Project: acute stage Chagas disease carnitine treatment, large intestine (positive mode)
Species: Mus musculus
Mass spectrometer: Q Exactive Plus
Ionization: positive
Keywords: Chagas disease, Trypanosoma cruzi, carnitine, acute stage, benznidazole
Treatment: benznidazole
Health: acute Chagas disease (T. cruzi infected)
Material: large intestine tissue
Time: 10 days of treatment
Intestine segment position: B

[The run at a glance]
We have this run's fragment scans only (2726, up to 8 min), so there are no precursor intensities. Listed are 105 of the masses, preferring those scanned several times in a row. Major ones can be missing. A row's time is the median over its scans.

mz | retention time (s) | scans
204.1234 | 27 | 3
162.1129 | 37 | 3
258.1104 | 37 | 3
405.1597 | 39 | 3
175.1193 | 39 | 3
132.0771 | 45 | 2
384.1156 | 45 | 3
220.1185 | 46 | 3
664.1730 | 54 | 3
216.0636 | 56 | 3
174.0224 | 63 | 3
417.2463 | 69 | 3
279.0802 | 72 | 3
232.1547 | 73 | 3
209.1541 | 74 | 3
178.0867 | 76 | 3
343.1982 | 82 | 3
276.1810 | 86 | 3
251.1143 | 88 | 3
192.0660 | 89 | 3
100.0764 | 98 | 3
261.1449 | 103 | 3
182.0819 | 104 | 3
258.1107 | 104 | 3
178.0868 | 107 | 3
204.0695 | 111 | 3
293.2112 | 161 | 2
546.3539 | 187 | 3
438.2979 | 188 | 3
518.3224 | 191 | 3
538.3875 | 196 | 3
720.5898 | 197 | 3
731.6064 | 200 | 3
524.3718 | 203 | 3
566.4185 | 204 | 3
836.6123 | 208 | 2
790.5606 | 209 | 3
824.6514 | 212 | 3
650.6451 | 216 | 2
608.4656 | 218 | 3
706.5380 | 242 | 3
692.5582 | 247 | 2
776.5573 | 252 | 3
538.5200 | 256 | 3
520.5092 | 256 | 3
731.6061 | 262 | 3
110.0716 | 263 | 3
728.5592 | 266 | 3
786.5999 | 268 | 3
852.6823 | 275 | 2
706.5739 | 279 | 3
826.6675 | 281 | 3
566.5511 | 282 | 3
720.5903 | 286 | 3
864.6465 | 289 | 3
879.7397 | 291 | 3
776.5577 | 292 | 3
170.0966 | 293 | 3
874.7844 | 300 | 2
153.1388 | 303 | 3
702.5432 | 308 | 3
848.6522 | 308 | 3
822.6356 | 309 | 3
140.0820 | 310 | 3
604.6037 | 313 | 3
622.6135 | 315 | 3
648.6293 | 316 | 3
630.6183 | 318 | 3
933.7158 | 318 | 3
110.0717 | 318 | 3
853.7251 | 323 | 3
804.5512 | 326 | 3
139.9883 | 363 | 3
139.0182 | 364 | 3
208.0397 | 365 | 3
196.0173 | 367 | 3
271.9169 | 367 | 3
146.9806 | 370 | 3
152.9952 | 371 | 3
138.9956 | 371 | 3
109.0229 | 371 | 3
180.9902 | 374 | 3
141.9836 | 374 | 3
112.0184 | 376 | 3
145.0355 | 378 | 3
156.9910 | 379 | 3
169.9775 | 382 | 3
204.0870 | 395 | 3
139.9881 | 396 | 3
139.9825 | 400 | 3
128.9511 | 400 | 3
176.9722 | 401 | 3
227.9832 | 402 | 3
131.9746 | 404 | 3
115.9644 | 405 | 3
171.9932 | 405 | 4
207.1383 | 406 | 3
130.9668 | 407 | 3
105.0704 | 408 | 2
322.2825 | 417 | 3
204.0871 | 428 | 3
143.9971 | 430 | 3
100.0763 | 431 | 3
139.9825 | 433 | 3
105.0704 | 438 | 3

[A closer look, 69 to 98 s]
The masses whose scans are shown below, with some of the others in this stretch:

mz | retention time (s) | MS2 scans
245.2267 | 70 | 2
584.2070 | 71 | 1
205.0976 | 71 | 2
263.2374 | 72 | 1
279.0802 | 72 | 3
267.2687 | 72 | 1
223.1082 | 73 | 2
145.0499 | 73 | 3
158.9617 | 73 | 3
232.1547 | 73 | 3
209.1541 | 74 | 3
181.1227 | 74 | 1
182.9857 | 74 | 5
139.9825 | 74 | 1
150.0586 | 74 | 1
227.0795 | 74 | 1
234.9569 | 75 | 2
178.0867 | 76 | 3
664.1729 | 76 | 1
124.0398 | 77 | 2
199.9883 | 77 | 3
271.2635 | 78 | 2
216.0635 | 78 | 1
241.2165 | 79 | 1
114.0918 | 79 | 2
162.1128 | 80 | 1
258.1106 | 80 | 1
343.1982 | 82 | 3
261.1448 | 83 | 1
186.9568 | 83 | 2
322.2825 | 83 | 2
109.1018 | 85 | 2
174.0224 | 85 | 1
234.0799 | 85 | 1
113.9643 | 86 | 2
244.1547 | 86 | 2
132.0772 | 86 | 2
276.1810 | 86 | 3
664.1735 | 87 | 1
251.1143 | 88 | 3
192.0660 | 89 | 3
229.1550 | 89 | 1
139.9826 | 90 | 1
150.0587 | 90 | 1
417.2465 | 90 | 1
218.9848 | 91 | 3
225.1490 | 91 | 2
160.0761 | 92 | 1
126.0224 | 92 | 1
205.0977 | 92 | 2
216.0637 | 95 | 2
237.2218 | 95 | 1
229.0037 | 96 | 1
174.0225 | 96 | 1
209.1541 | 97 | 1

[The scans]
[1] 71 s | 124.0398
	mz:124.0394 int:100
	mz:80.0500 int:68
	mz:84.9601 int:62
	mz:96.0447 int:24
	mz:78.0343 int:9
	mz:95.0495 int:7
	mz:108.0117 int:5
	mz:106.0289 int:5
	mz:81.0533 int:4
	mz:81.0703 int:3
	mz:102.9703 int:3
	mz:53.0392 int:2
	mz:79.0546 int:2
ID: [M+H]+ of C6H5NO2; probably nicotinic acid, O=C(O)c1cccnc1 or a near isomer. Class: Pyridines and derivatives.
Peak assignments:
124.0394: C6H6NO2+ (precursor)
106.0289: C6H4NO+ (H2O lost)
96.0447: C5H6NO+ (CO lost)
80.0500: C5H6N+ (CO2 lost)
78.0343: C5H4N+ (CH2O2 lost)
Possible structures for C6H5NO2 [M+H]+ (probability):
nicotinic acid, O=C(O)c1cccnc1 (0.46)
not listed (0.54)

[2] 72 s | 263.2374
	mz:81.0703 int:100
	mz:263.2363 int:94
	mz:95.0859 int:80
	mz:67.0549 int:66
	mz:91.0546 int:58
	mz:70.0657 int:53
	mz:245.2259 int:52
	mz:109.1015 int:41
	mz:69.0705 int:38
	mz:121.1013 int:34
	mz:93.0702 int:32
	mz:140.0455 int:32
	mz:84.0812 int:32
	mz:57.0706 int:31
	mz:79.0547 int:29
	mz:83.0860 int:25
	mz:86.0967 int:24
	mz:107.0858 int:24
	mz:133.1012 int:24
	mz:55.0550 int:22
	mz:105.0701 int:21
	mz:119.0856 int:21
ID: Fragments with one fitting formula: 133.1012 C10H13+, 121.1013 C9H13+, 119.0856 C9H11+, 109.1015 C8H13+, 107.0858 C8H11+, 105.0701 C8H9+, 95.0859 C7H11+, 93.0702 C7H9+, 91.0546 C7H7+, 83.0860 C6H11+, 81.0703 C6H9+, 79.0547 C6H7+, 69.0705 C5H9+, 67.0549 C5H7+, 57.0706 C4H9+, 55.0550 C4H7+. Possible markers: 91.0546 (benzyl or tropylium).

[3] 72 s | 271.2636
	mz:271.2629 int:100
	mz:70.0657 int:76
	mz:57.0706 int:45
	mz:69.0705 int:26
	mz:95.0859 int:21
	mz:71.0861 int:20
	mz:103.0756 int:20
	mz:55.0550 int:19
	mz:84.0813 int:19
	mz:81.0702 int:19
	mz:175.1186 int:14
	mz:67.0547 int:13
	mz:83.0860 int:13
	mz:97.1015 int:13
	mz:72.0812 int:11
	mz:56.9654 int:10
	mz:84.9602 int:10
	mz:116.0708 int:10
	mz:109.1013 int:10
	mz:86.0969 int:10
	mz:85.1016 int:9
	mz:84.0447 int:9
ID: Fragments with one fitting formula: 103.0756 C5H11O2+, 97.1015 C7H13+, 85.1016 C6H13+, 83.0860 C6H11+, 71.0861 C5H11+, 70.0657 C4H8N+, 69.0705 C5H9+, 67.0547 C5H7+, 57.0706 C4H9+, 55.0550 C4H7+. Possible markers: 70.0657 (proline immonium).

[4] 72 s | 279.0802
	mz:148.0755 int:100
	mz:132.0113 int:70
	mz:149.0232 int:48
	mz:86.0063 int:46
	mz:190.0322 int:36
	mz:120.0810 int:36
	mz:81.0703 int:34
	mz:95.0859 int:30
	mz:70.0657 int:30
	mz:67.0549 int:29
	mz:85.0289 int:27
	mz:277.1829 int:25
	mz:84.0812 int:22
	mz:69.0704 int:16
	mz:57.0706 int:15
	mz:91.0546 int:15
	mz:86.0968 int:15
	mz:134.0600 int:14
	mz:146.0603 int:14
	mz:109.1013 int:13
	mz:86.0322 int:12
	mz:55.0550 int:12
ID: [M+H]+ of C13H14N2O3S; best candidate, uncertain: O=C(O)C1CSC(Cc2c[nH]c3ccc(O)cc23)N1.
Peak assignments:
190.0322: C10H8NOS+ (C3H7NO2 lost)
149.0232: C8H5O3+ (C5H10N2S lost)
148.0755: C9H10NO+ (C4H5NO2S lost)
146.0603: C9H8NO+ (C4H7NO2S lost)
134.0600: C8H8NO+ (C5H7NO2S lost)
132.0113: C4H6NO2S+ (C9H9NO lost)
120.0810: C8H10N+ (C5H5NO3S lost)
95.0859: C7H11+ (C6H4N2O3S lost)
91.0546: C7H7+ (C6H8N2O3S lost)
86.0063: C3H4NS+ (C10H11NO3 lost)
85.0289: C4H5O2+ (C9H10N2OS lost)
84.0812: C5H10N+ (C8H5NO3S lost)
81.0703: C6H9+ (C7H6N2O3S lost)
70.0657: C4H8N+
69.0704: C5H9+
67.0549: C5H7+
57.0706: C4H9+
55.0550: C4H7+
Possible structures for C13H14N2O3S [M+H]+ (probability):
O=C(O)C1CSC(Cc2c[nH]c3ccc(O)cc23)N1 (0.68)
not listed (0.32)

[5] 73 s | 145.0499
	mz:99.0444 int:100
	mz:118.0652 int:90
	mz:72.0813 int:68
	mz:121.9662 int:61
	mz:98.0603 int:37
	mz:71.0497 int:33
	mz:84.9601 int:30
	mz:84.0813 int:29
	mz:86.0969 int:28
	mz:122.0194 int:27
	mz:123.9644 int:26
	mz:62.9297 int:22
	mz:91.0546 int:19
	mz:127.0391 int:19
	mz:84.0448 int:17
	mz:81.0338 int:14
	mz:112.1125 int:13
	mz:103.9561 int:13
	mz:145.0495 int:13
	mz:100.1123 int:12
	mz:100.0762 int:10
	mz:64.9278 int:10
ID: Precursor loses H2O to 127.0391, CH2O2 to 99.0444, CH2O2 + H2O to 81.0338, C2H2O3 to 71.0497. Fragments with one fitting formula: 99.0444 C5H7O2+, 91.0546 C7H7+, 84.0448 C4H6NO+, 81.0338 C5H5O+, 71.0497 C4H7O+. Possible markers: 91.0546 (benzyl or tropylium), 84.0448 (glutamate or glutamine fragment).

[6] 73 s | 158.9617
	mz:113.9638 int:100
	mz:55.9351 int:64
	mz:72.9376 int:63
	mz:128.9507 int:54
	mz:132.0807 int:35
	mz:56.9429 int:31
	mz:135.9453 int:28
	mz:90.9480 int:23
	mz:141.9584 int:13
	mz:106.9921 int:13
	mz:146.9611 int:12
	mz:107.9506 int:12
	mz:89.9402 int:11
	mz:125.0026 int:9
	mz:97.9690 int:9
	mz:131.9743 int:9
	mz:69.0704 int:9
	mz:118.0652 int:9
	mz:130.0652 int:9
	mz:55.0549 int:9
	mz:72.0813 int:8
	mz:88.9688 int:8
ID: Likely salt cluster ion.

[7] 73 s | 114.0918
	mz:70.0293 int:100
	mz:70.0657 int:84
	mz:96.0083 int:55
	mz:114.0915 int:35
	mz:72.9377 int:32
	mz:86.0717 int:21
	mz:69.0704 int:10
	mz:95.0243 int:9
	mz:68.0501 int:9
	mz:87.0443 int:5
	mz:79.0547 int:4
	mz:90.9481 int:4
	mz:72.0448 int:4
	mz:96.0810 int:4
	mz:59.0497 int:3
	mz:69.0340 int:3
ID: C6H12NO+; most likely C6H11NO as [M+H]+. No structure assigned.
Peak assignments:
114.0915: C6H12NO+ (precursor)
79.0547: C6H7+ (H2O + NH3 lost)
72.0448: C3H6NO+ (C3H6 lost)
70.0657: C4H8N+ (C2H4O lost)
70.0293: C3H4NO+ (C3H8 lost)
69.0704: C5H9+ (CH3NO lost)
68.0501: C4H6N+ (C2H6O lost)
Possible structures (probability):
Aminocaproic acid, NCCCCCC(=O)O as [M+H-H2O]+ (0.07)
2,4,5-trimethyl-2,5-dihydro-1,3-oxazole, CC1=NC(C)OC1C as [M+H]+ (0.04)
2-[[(1E)-buta-1,3-dienyl]amino]ethanol, C=CC=CNCCO as [M+H]+ (0.03)
not listed (0.86)

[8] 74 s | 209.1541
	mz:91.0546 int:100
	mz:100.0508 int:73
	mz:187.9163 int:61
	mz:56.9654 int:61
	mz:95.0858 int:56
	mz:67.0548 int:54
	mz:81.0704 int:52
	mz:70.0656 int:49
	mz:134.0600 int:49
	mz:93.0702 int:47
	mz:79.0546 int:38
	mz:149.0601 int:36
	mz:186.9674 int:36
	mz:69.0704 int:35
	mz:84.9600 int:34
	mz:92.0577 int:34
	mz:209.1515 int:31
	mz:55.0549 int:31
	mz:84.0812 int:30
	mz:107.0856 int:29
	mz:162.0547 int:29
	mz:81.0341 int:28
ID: Fragments with one fitting formula: 107.0856 C8H11+, 95.0858 C7H11+, 93.0702 C7H9+, 91.0546 C7H7+, 81.0704 C6H9+, 81.0341 C5H5O+, 79.0546 C6H7+, 69.0704 C5H9+, 67.0548 C5H7+, 55.0549 C4H7+. Possible markers: 91.0546 (benzyl or tropylium).

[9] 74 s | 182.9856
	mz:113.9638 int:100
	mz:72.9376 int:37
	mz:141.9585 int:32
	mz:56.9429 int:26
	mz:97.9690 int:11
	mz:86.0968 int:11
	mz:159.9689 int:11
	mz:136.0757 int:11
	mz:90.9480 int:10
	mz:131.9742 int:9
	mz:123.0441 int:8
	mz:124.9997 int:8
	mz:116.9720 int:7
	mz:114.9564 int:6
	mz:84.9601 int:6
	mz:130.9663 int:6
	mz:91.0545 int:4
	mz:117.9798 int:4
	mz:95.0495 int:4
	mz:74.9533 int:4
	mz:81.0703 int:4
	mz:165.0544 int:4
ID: Likely inorganic or metal-containing ion.

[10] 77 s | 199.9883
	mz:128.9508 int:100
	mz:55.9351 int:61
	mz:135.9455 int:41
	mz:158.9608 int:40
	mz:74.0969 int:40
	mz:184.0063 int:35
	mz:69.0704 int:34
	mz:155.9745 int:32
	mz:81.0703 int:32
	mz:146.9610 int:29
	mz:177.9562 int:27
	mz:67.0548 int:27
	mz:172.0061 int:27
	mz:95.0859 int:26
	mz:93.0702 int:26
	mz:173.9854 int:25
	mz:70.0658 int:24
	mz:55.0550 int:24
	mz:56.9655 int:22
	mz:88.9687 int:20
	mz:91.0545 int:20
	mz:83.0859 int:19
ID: Likely inorganic or metal-containing ion.

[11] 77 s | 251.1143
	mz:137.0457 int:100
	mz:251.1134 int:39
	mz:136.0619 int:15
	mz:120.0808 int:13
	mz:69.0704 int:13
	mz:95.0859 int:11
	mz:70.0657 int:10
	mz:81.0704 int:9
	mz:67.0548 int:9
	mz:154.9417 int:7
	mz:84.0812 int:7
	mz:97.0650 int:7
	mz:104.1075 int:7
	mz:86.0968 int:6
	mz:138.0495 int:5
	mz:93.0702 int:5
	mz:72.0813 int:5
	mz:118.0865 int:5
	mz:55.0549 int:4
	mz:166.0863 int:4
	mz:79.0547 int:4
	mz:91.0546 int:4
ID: C11H15N4O3+; most likely C11H14N4O3 as [M+H]+. No structure assigned.
Peak assignments:
251.1134: C11H15N4O3+ (precursor)
166.0863: C9H12NO2+ (C2H3N3O lost)
137.0457: C5H5N4O+ (C6H10O2 lost)
120.0808: C8H10N+ (C3H5N3O3 lost)
118.0865: C5H12NO2+ (C6H3N3O lost)
97.0650: C6H9O+ (C5H6N4O2 lost)
95.0859: C7H11+ (C4H4N4O3 lost)
93.0702: C7H9+ (C4H6N4O3 lost)
91.0546: C7H7+ (C4H8N4O3 lost)
86.0968: C5H12N+ (C6H3N3O3 lost)
84.0812: C5H10N+ (C6H5N3O3 lost)
81.0704: C6H9+ (C5H6N4O3 lost)
79.0547: C6H7+ (C5H8N4O3 lost)
72.0813: C4H10N+ (C7H5N3O3 lost)
70.0657: C4H8N+ (C7H7N3O3 lost)
69.0704: C5H9+ (C6H6N4O3 lost)
67.0548: C5H7+ (C6H8N4O3 lost)
55.0549: C4H7+ (C7H8N4O3 lost)

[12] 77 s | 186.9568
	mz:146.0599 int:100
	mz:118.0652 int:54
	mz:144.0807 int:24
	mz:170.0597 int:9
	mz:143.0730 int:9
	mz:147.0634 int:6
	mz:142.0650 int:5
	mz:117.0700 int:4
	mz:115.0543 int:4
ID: Likely inorganic or metal-containing ion. A better scan would help confirm this.

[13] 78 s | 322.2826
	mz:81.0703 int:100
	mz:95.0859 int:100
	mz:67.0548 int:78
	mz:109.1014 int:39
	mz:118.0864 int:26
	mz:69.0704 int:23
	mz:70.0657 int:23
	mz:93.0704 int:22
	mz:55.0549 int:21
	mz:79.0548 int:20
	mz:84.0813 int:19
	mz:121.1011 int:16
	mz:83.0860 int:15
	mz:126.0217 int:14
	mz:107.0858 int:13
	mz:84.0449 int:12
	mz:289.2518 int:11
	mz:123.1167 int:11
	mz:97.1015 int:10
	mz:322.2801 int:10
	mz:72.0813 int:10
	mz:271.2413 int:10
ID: Fragments with one fitting formula: 121.1011 C9H13+, 118.0864 C5H12NO2+, 109.1014 C8H13+, 107.0858 C8H11+, 97.1015 C7H13+, 95.0859 C7H11+, 93.0704 C7H9+, 84.0813 C5H10N+, 84.0449 C4H6NO+, 83.0860 C6H11+, 81.0703 C6H9+, 79.0548 C6H7+, 72.0813 C4H10N+, 70.0657 C4H8N+, 69.0704 C5H9+, 67.0548 C5H7+, 55.0549 C4H7+. Possible markers: 84.0813 (lysine or pipecolate immonium), 70.0657 (proline immonium).

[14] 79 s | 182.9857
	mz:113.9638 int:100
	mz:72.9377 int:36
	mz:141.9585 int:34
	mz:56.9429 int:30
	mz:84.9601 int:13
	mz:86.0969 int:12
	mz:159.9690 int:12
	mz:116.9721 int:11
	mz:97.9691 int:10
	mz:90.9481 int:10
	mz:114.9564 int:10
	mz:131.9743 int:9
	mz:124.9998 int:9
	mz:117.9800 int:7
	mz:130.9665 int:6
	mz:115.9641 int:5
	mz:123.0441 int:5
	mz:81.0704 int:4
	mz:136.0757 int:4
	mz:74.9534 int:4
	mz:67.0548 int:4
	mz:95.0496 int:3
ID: Likely inorganic or metal-containing ion.

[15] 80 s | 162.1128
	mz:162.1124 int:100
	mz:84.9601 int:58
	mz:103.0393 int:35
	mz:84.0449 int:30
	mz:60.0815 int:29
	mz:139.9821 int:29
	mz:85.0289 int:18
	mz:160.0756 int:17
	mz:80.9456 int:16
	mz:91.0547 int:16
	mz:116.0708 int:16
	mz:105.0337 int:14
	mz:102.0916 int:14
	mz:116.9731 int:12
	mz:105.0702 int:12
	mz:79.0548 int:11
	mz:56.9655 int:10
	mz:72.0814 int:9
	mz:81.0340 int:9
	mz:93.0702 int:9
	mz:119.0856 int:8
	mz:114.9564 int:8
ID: Ion formula C7H16NO3+; adduct and structure open.

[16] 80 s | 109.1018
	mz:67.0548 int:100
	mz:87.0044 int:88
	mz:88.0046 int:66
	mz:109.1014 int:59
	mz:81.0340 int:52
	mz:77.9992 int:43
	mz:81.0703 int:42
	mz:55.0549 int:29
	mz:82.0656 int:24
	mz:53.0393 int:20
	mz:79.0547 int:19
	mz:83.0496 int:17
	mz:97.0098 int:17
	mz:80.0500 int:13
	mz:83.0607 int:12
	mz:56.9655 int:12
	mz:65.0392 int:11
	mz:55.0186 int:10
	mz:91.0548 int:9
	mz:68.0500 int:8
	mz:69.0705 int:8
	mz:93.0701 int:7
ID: Ion formula C8H13+; adduct and structure open. A better scan would help confirm this.

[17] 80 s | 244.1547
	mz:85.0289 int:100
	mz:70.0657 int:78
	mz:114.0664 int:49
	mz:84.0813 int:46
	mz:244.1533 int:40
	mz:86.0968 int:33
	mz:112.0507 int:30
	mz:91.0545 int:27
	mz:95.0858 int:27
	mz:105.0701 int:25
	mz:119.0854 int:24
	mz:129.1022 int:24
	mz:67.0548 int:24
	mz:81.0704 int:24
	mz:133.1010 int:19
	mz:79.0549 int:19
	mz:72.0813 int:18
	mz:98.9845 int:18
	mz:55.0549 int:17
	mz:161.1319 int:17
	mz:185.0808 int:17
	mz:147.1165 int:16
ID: Ion formula probably C12H22NO4+.
Peak assignments:
244.1533: C12H22NO4+ (precursor)
185.0808: C9H13O4+ (C3H9N lost)
147.1165: C11H15+
133.1010: C10H13+
119.0854: C9H11+
105.0701: C8H9+
95.0858: C7H11+ (C5H11NO4 lost)
91.0545: C7H7+
86.0968: C5H12N+ (C7H10O4 lost)
85.0289: C4H5O2+ (C8H17NO2 lost)
84.0813: C5H10N+ (C7H12O4 lost)
81.0704: C6H9+ (C6H13NO4 lost)
79.0549: C6H7+ (C6H15NO4 lost)
72.0813: C4H10N+ (C8H12O4 lost)
70.0657: C4H8N+ (C8H14O4 lost)
67.0548: C5H7+ (C7H15NO4 lost)
55.0549: C4H7+ (C8H15NO4 lost)

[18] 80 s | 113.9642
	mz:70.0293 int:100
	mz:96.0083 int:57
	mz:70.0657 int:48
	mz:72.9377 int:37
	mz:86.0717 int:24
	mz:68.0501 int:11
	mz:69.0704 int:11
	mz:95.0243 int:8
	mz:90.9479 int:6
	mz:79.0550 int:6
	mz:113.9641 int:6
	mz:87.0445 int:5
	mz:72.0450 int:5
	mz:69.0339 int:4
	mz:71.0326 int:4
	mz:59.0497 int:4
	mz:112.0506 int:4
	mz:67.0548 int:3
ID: No annotation.

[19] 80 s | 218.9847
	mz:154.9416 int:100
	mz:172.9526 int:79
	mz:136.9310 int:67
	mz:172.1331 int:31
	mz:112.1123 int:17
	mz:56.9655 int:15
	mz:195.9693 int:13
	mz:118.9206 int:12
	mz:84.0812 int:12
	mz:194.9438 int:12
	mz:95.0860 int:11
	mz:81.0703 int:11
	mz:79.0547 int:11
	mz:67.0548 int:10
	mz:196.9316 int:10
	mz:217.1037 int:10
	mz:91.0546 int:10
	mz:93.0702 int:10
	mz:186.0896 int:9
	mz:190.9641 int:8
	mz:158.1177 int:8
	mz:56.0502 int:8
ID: Likely inorganic or metal-containing ion. A better scan would help confirm this.

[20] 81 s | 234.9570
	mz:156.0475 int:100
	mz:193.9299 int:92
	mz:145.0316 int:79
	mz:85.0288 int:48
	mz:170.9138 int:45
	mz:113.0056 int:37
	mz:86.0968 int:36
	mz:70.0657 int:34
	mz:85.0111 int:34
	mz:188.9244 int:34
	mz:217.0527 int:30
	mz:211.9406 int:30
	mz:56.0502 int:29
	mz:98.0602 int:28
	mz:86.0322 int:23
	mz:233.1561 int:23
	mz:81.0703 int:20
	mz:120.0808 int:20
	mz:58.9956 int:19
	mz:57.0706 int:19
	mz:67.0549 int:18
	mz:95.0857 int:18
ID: Likely inorganic or metal-containing ion. A better scan would help confirm this.

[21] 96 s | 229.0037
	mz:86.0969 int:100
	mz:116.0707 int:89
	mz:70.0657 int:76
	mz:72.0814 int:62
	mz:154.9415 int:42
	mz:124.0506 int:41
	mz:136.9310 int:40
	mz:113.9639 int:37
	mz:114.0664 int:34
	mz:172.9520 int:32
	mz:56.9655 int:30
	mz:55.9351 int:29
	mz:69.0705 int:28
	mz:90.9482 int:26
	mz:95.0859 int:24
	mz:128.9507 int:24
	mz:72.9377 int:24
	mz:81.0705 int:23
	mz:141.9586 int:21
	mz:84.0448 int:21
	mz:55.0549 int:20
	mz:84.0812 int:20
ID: No annotation.

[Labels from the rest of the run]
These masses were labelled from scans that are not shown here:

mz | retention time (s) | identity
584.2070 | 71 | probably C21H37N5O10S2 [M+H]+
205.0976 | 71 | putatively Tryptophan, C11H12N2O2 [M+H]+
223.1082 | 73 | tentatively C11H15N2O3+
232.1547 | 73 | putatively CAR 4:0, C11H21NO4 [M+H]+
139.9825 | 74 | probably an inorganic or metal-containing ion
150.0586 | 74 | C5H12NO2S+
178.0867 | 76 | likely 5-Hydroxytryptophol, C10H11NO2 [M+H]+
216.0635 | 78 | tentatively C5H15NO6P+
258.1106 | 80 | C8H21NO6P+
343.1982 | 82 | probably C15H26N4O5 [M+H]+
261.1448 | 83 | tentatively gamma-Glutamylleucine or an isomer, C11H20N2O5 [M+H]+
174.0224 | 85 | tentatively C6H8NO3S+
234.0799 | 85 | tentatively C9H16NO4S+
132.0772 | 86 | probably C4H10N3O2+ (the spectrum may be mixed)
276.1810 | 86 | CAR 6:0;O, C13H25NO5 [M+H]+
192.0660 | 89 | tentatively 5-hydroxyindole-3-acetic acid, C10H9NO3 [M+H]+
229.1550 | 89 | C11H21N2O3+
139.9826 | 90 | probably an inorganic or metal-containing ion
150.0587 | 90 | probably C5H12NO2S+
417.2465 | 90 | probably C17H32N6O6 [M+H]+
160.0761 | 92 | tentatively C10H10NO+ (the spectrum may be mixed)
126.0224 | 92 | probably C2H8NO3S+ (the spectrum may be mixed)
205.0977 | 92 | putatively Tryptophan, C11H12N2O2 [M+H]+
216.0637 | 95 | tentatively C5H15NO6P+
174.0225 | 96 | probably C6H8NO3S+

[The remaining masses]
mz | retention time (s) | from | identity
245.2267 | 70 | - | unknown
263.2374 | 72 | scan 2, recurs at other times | unknown (perhaps background, or a peak's tail)
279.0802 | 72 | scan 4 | tentatively O=C(O)C1CSC(Cc2c[nH]c3ccc(O)cc23)N1, C13H14N2O3S [M+H]+
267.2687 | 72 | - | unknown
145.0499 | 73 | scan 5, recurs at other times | unknown (perhaps background, or a peak's tail)
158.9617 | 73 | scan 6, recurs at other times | probably a salt cluster ion (perhaps background, or a peak's tail)
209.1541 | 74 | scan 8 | unknown
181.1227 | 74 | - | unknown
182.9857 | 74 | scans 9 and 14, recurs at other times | probably an inorganic or metal-containing ion (perhaps background, or a peak's tail)
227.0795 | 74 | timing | probably [M+Na]+ of the molecule that gives 205.0976 (putatively Tryptophan)
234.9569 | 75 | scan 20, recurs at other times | probably an inorganic or metal-containing ion (perhaps background, or a peak's tail)
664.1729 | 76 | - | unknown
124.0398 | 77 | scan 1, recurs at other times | likely nicotinic acid or an isomer, C6H5NO2 [M+H]+ (perhaps background, or a peak's tail)
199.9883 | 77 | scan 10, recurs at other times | probably an inorganic or metal-containing ion (perhaps background, or a peak's tail)
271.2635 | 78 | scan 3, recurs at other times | unknown (perhaps background, or a peak's tail)
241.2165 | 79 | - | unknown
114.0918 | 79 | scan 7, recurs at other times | probably C6H11NO [M+H]+ (perhaps background, or a peak's tail)
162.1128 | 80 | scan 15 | probably C7H16NO3+
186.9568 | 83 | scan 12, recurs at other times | probably an inorganic or metal-containing ion (perhaps background, or a peak's tail)
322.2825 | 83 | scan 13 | unknown
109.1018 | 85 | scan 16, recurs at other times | probably C8H13+ (perhaps background, or a peak's tail)
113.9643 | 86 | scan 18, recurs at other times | unknown (perhaps background, or a peak's tail)
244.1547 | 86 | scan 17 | tentatively C12H22NO4+
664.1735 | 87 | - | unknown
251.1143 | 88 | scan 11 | probably C11H14N4O3 [M+H]+
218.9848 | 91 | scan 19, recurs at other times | probably an inorganic or metal-containing ion (perhaps background, or a peak's tail)
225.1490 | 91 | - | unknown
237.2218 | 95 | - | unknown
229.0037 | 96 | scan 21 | unknown
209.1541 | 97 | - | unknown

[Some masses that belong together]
- At 71 s, 2 masses probably come from one molecule, putatively Tryptophan (C11H12N2O2): 205.0976 [M+H]+ and 227.0795 [M+Na]+.